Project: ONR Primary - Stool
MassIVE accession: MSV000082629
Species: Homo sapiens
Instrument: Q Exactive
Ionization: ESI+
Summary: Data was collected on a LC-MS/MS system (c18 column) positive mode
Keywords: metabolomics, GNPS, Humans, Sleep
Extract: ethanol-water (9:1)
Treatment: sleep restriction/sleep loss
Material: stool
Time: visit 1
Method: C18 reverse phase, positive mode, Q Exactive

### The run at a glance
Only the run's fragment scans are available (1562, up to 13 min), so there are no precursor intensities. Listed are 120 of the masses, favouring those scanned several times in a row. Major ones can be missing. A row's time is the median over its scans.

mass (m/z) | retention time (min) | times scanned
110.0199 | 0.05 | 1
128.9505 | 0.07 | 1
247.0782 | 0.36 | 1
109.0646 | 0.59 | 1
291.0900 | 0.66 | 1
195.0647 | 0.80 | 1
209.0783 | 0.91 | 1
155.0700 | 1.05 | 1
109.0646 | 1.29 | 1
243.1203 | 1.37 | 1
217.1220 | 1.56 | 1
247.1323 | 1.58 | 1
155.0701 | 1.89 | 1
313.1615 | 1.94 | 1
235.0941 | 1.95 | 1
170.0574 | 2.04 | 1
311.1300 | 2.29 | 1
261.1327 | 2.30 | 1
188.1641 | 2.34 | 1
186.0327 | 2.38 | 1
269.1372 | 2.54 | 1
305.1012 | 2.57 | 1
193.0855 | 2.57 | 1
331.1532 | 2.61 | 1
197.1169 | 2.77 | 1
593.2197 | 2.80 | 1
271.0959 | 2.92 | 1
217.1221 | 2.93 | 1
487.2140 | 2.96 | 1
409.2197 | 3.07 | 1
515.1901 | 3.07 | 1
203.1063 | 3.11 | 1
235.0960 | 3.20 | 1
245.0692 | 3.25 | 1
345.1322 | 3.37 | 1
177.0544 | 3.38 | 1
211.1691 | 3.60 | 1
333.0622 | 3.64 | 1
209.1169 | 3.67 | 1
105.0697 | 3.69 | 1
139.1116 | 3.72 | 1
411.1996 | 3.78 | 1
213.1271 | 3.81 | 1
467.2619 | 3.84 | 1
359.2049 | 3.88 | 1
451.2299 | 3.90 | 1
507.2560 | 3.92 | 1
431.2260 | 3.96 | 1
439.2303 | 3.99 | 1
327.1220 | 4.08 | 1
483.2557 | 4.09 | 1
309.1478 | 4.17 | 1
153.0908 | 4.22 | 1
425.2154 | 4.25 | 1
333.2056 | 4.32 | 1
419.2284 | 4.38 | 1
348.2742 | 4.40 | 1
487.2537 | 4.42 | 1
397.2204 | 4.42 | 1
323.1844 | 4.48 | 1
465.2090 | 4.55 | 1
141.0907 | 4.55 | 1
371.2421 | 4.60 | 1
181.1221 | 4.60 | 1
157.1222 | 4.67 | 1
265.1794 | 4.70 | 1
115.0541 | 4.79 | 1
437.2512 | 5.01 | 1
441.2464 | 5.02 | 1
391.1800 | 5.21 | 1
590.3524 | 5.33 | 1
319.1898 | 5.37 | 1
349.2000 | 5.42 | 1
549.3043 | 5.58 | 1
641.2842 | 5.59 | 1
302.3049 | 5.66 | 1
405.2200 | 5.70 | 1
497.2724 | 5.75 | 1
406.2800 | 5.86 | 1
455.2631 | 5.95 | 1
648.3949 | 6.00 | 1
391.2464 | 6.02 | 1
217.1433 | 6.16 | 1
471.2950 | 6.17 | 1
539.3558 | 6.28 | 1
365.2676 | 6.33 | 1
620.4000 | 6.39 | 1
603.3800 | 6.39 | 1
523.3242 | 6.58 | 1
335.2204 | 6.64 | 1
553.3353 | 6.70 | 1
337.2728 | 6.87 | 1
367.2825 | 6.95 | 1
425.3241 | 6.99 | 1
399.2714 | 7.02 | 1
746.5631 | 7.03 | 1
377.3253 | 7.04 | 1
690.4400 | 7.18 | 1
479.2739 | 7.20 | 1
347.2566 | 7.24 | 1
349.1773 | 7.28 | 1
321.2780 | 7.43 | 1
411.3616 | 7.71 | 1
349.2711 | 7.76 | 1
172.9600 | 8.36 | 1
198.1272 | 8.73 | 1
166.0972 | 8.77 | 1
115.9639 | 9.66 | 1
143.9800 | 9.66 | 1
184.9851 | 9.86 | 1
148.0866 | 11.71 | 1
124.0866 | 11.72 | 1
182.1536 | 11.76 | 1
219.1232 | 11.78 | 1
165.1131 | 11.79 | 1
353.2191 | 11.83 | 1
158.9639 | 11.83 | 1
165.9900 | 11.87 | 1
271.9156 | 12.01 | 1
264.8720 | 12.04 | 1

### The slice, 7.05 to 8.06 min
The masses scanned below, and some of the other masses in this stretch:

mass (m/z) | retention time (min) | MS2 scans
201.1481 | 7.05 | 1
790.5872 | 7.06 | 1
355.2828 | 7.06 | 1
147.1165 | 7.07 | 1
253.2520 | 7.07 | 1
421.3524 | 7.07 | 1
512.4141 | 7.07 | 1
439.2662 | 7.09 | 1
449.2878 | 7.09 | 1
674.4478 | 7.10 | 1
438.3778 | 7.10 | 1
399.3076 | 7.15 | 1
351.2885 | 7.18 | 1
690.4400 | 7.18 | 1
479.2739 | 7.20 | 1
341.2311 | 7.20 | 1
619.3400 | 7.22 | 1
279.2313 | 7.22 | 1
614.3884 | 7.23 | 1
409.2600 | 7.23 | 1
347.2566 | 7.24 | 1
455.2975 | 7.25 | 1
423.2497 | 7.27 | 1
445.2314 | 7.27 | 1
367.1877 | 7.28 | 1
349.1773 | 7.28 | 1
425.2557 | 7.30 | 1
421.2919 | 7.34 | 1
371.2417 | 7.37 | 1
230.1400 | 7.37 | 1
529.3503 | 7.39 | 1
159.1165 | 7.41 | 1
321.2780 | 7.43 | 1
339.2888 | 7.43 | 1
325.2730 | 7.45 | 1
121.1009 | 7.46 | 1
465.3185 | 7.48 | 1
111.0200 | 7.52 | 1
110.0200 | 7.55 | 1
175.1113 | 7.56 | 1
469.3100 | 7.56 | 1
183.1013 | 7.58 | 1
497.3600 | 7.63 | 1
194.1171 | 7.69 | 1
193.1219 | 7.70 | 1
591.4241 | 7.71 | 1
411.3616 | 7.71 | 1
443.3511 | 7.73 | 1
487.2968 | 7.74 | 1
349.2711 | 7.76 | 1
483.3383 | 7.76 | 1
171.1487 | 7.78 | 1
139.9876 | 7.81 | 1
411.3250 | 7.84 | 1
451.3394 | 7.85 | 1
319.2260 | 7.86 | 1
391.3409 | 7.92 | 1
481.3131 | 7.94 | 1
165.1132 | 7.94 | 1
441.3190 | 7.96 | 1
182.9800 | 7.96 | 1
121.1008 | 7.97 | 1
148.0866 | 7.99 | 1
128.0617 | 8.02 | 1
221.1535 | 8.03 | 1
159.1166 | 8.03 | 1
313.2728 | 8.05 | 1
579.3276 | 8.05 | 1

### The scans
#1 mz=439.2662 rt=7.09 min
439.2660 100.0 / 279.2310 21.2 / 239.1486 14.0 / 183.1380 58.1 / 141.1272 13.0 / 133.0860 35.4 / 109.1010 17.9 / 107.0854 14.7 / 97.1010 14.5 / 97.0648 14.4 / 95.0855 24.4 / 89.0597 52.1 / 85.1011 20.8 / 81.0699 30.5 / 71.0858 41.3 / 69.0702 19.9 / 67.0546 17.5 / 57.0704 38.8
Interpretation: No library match. Tentative formulas, best first: C22H40NaO7+ 0.26. Small ions: 133.0860 C6H13O3+, 89.0597 C4H9O2+, 81.0699 C6H9+, 71.0858 C5H11+, 57.0704 C4H9+. Often a marker: 133.0860 (polyethylene glycol unit), 89.0597 (polyethylene glycol unit); isomers are possible.

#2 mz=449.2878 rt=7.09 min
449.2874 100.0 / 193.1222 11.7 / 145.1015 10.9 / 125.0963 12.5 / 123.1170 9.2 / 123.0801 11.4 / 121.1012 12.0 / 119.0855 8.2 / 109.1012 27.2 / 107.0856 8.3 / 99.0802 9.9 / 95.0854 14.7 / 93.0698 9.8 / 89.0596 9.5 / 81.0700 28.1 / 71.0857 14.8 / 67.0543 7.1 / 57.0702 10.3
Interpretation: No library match. Tentative formulas, best first: C26H41O6+ 0.38. Small ions: 145.1015 C11H13+, 109.1012 C8H13+, 95.0854 C7H11+, 81.0700 C6H9+, 71.0857 C5H11+.

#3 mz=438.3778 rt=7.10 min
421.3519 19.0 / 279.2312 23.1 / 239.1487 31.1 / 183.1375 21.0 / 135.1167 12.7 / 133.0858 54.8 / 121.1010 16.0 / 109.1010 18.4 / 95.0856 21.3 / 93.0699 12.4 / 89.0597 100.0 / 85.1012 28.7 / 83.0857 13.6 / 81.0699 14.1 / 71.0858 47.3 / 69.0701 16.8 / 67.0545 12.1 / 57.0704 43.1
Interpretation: Fragments: 239.1487 C10H23O6+, 71.0858 C5H11+, 57.0704 C4H9+. Likely formula C23H48O6 ([M+NH4]+, ion C23H52NO6+). Estimated probability 0.96. Class: Organooxygen compounds.
Ranked candidates for C23H48O6 [M+NH4]+:
- 29% 2-[2-[2-[2-(2-tridecoxyethoxy)ethoxy]ethoxy]ethoxy]ethanol, CCCCCCCCCCCCCOCCOCCOCCOCCOCCO
- 71% something else

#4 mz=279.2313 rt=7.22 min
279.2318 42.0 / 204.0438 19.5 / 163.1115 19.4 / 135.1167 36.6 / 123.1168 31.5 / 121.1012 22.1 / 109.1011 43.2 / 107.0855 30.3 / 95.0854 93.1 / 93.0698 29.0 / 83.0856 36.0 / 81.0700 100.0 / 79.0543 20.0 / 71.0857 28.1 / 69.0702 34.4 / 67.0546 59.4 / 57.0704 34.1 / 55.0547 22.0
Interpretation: Fragments: 95.0854 C7H11+, 81.0700 C6H9+, 67.0546 C5H7+. The ion is C18H31O2+. Estimated probability 1.00. Class: Fatty Acyls.

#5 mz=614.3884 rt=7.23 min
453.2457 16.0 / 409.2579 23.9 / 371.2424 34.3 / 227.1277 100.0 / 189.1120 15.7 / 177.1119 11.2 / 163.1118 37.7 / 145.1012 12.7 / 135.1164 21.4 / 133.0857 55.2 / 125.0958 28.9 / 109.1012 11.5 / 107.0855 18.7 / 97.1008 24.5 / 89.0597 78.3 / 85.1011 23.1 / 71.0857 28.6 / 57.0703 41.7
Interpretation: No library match. Tentative formulas, best first: C32H56NO10+ 0.80. If right, neutral C32H52O10, [M+NH4]+. Under C32H56NO10+: peaks explained: 227.1277 C12H19O4+, 89.0597 C4H9O2+.

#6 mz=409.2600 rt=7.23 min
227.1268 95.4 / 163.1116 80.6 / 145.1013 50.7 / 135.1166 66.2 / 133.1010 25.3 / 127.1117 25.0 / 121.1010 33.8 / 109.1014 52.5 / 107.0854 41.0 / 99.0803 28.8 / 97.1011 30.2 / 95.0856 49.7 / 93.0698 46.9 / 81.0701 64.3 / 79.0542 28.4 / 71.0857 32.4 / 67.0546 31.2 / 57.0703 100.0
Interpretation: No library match. Formula: undetermined. Small ions: 163.1116 C11H15O+, 135.1166 C10H15+, 109.1014 C8H13+, 81.0701 C6H9+, 57.0703 C4H9+.

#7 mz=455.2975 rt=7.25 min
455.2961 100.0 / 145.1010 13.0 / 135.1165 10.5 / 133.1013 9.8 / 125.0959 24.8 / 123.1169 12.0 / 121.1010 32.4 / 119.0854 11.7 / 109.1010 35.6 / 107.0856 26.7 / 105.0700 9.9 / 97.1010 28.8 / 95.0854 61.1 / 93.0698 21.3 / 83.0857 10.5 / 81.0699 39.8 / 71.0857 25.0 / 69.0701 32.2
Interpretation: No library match. Tentative formulas, best first: C23H44NaO7+ 0.13. Small ions: 109.1010 C8H13+, 97.1010 C7H13+, 95.0854 C7H11+, 81.0699 C6H9+, 69.0701 C5H9+.

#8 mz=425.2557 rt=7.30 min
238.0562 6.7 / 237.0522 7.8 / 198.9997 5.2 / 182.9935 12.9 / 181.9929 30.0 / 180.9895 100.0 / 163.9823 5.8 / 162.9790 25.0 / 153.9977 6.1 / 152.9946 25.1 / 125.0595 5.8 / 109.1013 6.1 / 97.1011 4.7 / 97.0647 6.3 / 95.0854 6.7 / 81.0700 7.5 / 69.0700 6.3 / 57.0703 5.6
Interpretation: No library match. Formula: undetermined. Small ions: 109.1013 C8H13+, 97.0647 C6H9O+, 95.0854 C7H11+, 81.0700 C6H9+, 69.0700 C5H9+.

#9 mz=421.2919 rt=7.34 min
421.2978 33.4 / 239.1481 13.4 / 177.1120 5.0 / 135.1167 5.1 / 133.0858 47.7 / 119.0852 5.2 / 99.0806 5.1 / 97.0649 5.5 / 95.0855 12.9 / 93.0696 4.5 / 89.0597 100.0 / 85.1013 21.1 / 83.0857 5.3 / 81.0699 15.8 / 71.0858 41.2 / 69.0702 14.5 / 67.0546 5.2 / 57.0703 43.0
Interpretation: Assigned product ions: 85.1013 C6H13+, 81.0699 C6H9+, 71.0858 C5H11+, 57.0703 C4H9+. Best ion formula, uncertain: C23H42NaO5+. Estimated probability 0.76.

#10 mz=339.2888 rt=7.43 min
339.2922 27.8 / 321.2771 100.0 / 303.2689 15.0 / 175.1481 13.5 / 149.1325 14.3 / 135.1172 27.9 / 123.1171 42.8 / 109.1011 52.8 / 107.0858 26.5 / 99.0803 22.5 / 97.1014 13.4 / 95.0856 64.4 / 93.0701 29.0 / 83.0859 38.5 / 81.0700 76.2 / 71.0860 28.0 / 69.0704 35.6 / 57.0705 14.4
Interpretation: Fragments: 123.1171 C9H15+, 109.1011 C8H13+, 95.0856 C7H11+, 83.0859 C6H11+, 81.0700 C6H9+, 69.0704 C5H9+. The ion is C21H39O3+. Estimated probability 1.00. Class: Fatty Acyls.

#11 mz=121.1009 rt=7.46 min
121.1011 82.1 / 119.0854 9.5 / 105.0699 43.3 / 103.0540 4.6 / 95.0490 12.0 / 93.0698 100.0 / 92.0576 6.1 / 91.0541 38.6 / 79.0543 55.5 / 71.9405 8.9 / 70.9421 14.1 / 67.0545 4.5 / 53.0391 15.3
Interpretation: Assigned product ions: 105.0699 C8H9+, 93.0698 C7H9+, 91.0541 C7H7+, 79.0543 C6H7+. The ion is C9H13+. Estimated probability 1.00.

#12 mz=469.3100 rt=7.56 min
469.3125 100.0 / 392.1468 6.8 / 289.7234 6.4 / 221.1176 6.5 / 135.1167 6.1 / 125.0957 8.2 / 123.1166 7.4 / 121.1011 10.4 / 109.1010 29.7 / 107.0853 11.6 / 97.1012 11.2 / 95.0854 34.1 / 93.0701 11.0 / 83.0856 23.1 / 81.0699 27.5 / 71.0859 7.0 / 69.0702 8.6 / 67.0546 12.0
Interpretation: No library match. Tentative formulas, best first: C33H41O2+ 0.55. Under C33H41O2+: assigned product ions: 109.1010 C8H13+, 107.0853 C8H11+, 95.0854 C7H11+, 83.0856 C6H11+, 81.0699 C6H9+, 67.0546 C5H7+.

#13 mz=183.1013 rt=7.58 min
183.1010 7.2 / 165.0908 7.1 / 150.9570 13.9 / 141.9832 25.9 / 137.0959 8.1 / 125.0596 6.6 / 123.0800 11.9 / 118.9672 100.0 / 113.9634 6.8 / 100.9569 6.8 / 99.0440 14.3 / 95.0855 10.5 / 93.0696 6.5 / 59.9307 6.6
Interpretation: Assigned product ions: 165.0908 C10H13O2+, 137.0959 C9H13O+, 99.0440 C5H7O2+, 95.0855 C7H11+. The ion is C10H15O3+. Much of the strong signal is not assigned to this ion.

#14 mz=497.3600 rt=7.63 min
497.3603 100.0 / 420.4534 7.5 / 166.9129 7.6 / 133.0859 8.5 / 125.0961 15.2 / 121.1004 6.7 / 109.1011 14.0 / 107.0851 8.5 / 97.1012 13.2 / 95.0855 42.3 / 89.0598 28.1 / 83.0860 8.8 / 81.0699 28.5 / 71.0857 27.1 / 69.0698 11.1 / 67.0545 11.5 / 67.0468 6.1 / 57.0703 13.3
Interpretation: Best ion formula, uncertain: C30H50NaO4+. Another ion of the same compound would help confirm this. Estimated probability 0.61.

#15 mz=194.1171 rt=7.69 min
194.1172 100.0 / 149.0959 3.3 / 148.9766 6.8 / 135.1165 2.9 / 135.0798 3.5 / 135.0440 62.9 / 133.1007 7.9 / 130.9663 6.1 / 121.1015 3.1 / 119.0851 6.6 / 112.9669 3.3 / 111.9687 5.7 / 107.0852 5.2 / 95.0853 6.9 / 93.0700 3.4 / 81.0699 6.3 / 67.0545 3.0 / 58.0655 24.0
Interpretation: Fragment formulas: 135.0440 C8H7O2+, 133.1007 C10H13+, 119.0851 C9H11+, 95.0853 C7H11+, 81.0699 C6H9+, 58.0655 C3H8N+. The ion is C11H16NO2+. Estimated probability 1.00.

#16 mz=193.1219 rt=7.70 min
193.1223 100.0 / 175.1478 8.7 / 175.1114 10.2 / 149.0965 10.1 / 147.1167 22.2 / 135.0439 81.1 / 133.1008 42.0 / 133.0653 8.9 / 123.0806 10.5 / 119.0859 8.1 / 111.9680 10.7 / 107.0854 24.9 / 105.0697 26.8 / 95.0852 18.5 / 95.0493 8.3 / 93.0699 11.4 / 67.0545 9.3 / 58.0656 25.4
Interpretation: Fragment formulas: 135.0439 C8H7O2+, 133.1008 C10H13+, 107.0854 C8H11+, 105.0697 C8H9+. Likely formula C12H16O2 ([M+H]+, ion C12H17O2+). Estimated probability 0.82.

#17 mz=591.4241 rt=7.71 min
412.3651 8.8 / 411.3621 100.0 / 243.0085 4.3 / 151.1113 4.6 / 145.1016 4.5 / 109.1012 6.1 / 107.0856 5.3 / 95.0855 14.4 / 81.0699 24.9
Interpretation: Likely formula C35H58O7 ([M+H]+, ion C35H59O7+). Estimated probability 0.82.
Ranked candidates for C35H58O7 [M+H]+:
- 13% CCC(CCC(C)C1CCC2C3C(=O)C=C4CC(OC5OC(CO)C(O)C(O)C5O)CCC4(C)C3CCC12C)C(C)C
- 87% something else

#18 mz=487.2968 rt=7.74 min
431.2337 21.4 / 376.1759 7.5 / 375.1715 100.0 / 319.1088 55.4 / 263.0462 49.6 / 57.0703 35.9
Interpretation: Peaks explained: 431.2337 C25H36O4P+, 375.1715 C21H28O4P+, 319.1088 C17H20O4P+, 263.0462 C13H12O4P+, 57.0703 C4H9+. Tentatively CC(C)(C)c1cc2c(c(C(C)(C)C)c1)OP(=O)(O)Oc1c(cc(C(C)(C)C)cc1C(C)(C)C)C2 (C29H43O4P, [M+H]+). Estimated probability 0.53. Class: Organic phosphoric acids and derivatives.
Ranked candidates for C29H43O4P [M+H]+:
- 53% CC(C)(C)c1cc2c(c(C(C)(C)C)c1)OP(=O)(O)Oc1c(cc(C(C)(C)C)cc1C(C)(C)C)C2
- 4% CC(C)(C)c1ccc2c(C(C)(C)C)c1Cc1c(C(C)(C)C)ccc(c1C(C)(C)C)OP(=O)(O)O2
- 4% COP1(=O)Oc2c(cc(C(C)(C)C)cc2C(C)(C)C)-c2cc(C(C)(C)C)cc(C(C)(C)C)c2O1
- 4% CC(C)(C)c1cc2c(c(C(C)(C)C)c1)Cc1c(cc(C(C)(C)C)cc1C(C)(C)C)OP(=O)(O)O2
- 35% something else

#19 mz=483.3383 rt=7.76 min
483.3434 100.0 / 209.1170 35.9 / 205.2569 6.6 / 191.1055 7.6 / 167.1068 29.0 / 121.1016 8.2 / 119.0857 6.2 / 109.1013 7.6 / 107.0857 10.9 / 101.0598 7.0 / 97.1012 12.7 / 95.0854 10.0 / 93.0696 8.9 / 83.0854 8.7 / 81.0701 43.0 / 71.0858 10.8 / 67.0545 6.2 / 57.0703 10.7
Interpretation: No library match. Formula: undetermined. Small ions: 167.1068 C10H15O2+, 107.0857 C8H11+, 97.1012 C7H13+, 81.0701 C6H9+, 71.0858 C5H11+.

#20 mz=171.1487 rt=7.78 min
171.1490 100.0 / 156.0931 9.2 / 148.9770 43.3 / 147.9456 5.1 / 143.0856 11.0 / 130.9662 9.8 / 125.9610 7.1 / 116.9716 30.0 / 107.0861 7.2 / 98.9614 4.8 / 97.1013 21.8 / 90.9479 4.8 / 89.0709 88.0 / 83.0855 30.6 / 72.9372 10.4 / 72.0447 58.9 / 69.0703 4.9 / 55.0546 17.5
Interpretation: Fragments: 107.0861 C8H11+, 97.1013 C7H13+, 89.0709 C3H9N2O+, 83.0855 C6H11+, 72.0447 C3H6NO+, 55.0546 C4H7+. Likely formula C9H18N2O ([M+H]+, ion C9H19N2O+). Estimated probability 0.95.
Ranked candidates for C9H18N2O [M+H]+:
- 50% 3-Cyclohexyl-1,1-dimethylurea, CN(C)C(=O)NC1CCCCC1
- 50% something else

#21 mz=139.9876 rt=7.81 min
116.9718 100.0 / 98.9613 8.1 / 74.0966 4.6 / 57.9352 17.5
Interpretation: Reads as inorganic or metal-containing ion. A better scan would help confirm this. Estimated probability 0.78.

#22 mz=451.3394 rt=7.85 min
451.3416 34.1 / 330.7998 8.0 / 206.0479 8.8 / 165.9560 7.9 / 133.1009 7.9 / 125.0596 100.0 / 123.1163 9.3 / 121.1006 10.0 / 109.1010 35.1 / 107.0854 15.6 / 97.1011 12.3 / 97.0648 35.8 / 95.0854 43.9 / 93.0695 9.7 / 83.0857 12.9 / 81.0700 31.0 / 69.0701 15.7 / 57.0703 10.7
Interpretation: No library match. Tentative formulas, best first: C27H47O5+ 0.36. Small ions: 125.0596 C7H9O2+, 109.1010 C8H13+, 97.0648 C6H9O+, 95.0854 C7H11+, 81.0700 C6H9+.

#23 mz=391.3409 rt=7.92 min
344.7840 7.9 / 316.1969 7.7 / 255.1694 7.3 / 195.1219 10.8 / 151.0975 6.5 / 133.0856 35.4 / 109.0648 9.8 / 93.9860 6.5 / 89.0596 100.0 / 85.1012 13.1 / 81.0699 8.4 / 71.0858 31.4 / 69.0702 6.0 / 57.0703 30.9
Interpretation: Fragments: 85.1012 C6H13+, 71.0858 C5H11+, 57.0703 C4H9+. Tentatively 2-[2-[2-(2-tetradecoxyethoxy)ethoxy]ethoxy]ethanol, CCCCCCCCCCCCCCOCCOCCOCCOCCO or a related isomer (C22H46O5, [M+H]+). Estimated probability 0.64. Class: Organooxygen compounds.

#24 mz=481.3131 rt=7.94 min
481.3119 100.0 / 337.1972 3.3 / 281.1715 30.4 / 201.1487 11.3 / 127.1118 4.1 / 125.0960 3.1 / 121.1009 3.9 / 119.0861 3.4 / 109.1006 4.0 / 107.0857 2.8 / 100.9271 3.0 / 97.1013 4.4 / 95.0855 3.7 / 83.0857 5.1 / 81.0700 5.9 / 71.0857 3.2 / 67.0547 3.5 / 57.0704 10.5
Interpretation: Best ion formula, uncertain: C25H46NaO7+. This spectrum alone may not be enough to confirm it. Estimated probability 0.63.

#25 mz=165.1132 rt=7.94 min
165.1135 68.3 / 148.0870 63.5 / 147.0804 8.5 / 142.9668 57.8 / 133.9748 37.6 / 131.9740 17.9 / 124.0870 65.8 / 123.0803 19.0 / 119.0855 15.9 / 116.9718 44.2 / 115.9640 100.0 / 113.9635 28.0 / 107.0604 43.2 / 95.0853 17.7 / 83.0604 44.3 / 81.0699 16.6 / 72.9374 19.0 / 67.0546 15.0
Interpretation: Assigned ions: 148.0870 C8H10N3+, 124.0870 C6H10N3+, 83.0604 C4H7N2+. Best ion formula, uncertain: C8H13N4+.

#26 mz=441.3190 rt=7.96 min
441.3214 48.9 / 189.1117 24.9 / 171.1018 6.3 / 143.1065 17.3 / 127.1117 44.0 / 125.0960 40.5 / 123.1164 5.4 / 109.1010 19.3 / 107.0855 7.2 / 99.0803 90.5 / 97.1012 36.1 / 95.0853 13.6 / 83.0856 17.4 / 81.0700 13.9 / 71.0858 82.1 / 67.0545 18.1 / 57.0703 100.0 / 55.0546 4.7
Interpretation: Best ion formula, uncertain: C25H45O6+.

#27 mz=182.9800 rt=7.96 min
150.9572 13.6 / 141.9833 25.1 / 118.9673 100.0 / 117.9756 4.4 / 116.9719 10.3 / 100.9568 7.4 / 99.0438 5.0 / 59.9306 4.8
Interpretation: Reads as inorganic or metal-containing ion. Estimated probability 0.80.

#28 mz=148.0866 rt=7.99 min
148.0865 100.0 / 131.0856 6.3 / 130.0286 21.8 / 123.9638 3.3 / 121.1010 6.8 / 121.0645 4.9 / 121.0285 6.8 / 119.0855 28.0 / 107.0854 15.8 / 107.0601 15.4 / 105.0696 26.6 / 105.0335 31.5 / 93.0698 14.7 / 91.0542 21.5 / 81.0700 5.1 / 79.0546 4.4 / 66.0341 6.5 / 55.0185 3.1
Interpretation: Peaks explained: 107.0601 C6H7N2+, 93.0698 C7H9+, 91.0542 C7H7+. Best ion formula, uncertain: C8H10N3+.

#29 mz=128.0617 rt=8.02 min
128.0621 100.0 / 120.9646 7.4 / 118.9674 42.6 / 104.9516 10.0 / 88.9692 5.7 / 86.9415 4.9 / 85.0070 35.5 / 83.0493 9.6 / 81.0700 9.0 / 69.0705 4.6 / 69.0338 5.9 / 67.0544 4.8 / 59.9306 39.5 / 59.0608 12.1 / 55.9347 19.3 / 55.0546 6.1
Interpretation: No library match. Formula: undetermined. Small ions: 67.0544 C5H7+.

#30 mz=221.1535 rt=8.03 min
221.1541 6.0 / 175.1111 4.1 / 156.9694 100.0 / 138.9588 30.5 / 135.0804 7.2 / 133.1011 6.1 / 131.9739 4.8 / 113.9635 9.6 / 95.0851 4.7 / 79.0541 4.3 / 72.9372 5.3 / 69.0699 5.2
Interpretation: Fragment formulas: 133.1011 C10H13+, 95.0851 C7H11+, 69.0699 C5H9+. Best ion formula, uncertain: C14H21O2+. Much of the strong signal is not assigned to this ion.

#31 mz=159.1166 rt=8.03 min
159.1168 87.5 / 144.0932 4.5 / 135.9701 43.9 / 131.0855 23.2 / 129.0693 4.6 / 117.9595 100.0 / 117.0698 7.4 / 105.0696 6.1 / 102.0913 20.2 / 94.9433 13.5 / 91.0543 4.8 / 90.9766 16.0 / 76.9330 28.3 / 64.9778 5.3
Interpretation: The ion is C12H15+. Possibly formed in the source. Much of the strong signal is not assigned to this ion.

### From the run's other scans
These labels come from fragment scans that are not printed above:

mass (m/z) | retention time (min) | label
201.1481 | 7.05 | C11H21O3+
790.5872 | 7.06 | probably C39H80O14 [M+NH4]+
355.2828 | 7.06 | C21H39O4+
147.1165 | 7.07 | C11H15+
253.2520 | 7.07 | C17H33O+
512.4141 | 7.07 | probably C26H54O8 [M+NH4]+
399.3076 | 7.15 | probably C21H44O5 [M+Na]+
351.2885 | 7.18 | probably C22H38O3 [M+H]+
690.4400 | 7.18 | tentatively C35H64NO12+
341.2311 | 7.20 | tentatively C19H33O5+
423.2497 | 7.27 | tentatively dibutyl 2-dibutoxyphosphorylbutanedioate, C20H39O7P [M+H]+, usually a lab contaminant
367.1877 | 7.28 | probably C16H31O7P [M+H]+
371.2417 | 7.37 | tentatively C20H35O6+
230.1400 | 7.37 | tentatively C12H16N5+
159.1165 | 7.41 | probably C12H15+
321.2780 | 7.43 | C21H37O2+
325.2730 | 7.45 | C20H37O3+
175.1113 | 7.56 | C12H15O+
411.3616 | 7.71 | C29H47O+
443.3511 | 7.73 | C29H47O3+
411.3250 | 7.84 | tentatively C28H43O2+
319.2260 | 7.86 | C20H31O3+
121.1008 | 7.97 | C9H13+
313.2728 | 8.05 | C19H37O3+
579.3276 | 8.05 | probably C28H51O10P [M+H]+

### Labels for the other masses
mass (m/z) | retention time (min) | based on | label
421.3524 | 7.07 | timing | probably [M+H]+ of the molecule that gives 438.3778 (C23H48O6)
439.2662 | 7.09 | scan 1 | unknown
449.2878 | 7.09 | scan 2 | unknown
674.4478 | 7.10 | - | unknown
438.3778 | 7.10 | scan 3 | probably C23H48O6 [M+NH4]+
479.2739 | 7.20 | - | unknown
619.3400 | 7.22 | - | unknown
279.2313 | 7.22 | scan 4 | C18H31O2+
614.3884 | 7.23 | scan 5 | unknown
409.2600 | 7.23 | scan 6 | unknown
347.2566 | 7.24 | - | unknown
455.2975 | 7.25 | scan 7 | unknown
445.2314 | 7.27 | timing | probably [M+Na]+ of the molecule that gives 423.2497 (tentatively dibutyl 2-dibutoxyphosphorylbutanedioate), usually a lab contaminant
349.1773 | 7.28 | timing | probably [M+H-H2O]+ of the molecule that gives 367.1877 (C16H31O7P)
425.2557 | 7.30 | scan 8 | unknown
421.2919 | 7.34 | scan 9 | tentatively C23H42NaO5+
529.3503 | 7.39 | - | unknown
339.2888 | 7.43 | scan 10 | C21H39O3+
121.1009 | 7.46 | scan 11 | C9H13+
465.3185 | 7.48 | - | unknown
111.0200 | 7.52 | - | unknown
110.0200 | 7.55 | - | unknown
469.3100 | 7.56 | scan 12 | unknown
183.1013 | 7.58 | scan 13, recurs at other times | probably C10H15O3+ (the spectrum may be mixed) (perhaps background, or a peak's tail)
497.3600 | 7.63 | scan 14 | tentatively C30H50NaO4+
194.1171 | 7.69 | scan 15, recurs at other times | C11H16NO2+ (perhaps background, or a peak's tail)
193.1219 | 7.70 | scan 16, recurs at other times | probably C12H16O2 [M+H]+ (perhaps background, or a peak's tail)
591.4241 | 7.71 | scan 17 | probably C35H58O7 [M+H]+
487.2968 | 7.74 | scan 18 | tentatively CC(C)(C)c1cc2c(c(C(C)(C)C)c1)OP(=O)(O)Oc1c(cc(C(C)(C)C)cc1C(C)(C)C)C2, C29H43O4P [M+H]+, usually a lab contaminant
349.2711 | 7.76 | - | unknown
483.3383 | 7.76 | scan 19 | unknown
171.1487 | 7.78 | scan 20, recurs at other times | probably C9H18N2O [M+H]+ (perhaps background, or a peak's tail)
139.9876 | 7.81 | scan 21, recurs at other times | probably an inorganic or metal-containing ion (perhaps background, or a peak's tail)
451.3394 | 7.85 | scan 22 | unknown
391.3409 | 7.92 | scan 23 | tentatively 2-[2-[2-(2-tetradecoxyethoxy)ethoxy]ethoxy]ethanol or an isomer, C22H46O5 [M+H]+, usually a lab contaminant
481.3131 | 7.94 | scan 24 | tentatively C25H46NaO7+
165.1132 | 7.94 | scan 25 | tentatively C8H13N4+
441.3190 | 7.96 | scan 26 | tentatively C25H45O6+
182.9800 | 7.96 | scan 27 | probably an inorganic or metal-containing ion
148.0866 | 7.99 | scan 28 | tentatively C8H10N3+
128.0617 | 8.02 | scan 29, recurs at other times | unknown (perhaps background, or a peak's tail)
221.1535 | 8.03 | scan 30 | tentatively C14H21O2+ (the spectrum may be mixed)
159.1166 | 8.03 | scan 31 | probably C12H15+ (the spectrum may be mixed)

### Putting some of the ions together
- At 7.10 min, 2 masses probably come from one molecule, C23H48O6: 438.3778 [M+NH4]+ and 421.3524 [M+H]+.
- At 7.27 min, 2 masses probably come from one molecule, tentatively dibutyl 2-dibutoxyphosphorylbutanedioate (C20H39O7P), usually a lab contaminant: 423.2497 [M+H]+ and 445.2314 [M+Na]+.
- At 7.28 min, 2 masses probably come from one molecule, C16H31O7P: 367.1877 [M+H]+ and 349.1773 [M+H-H2O]+.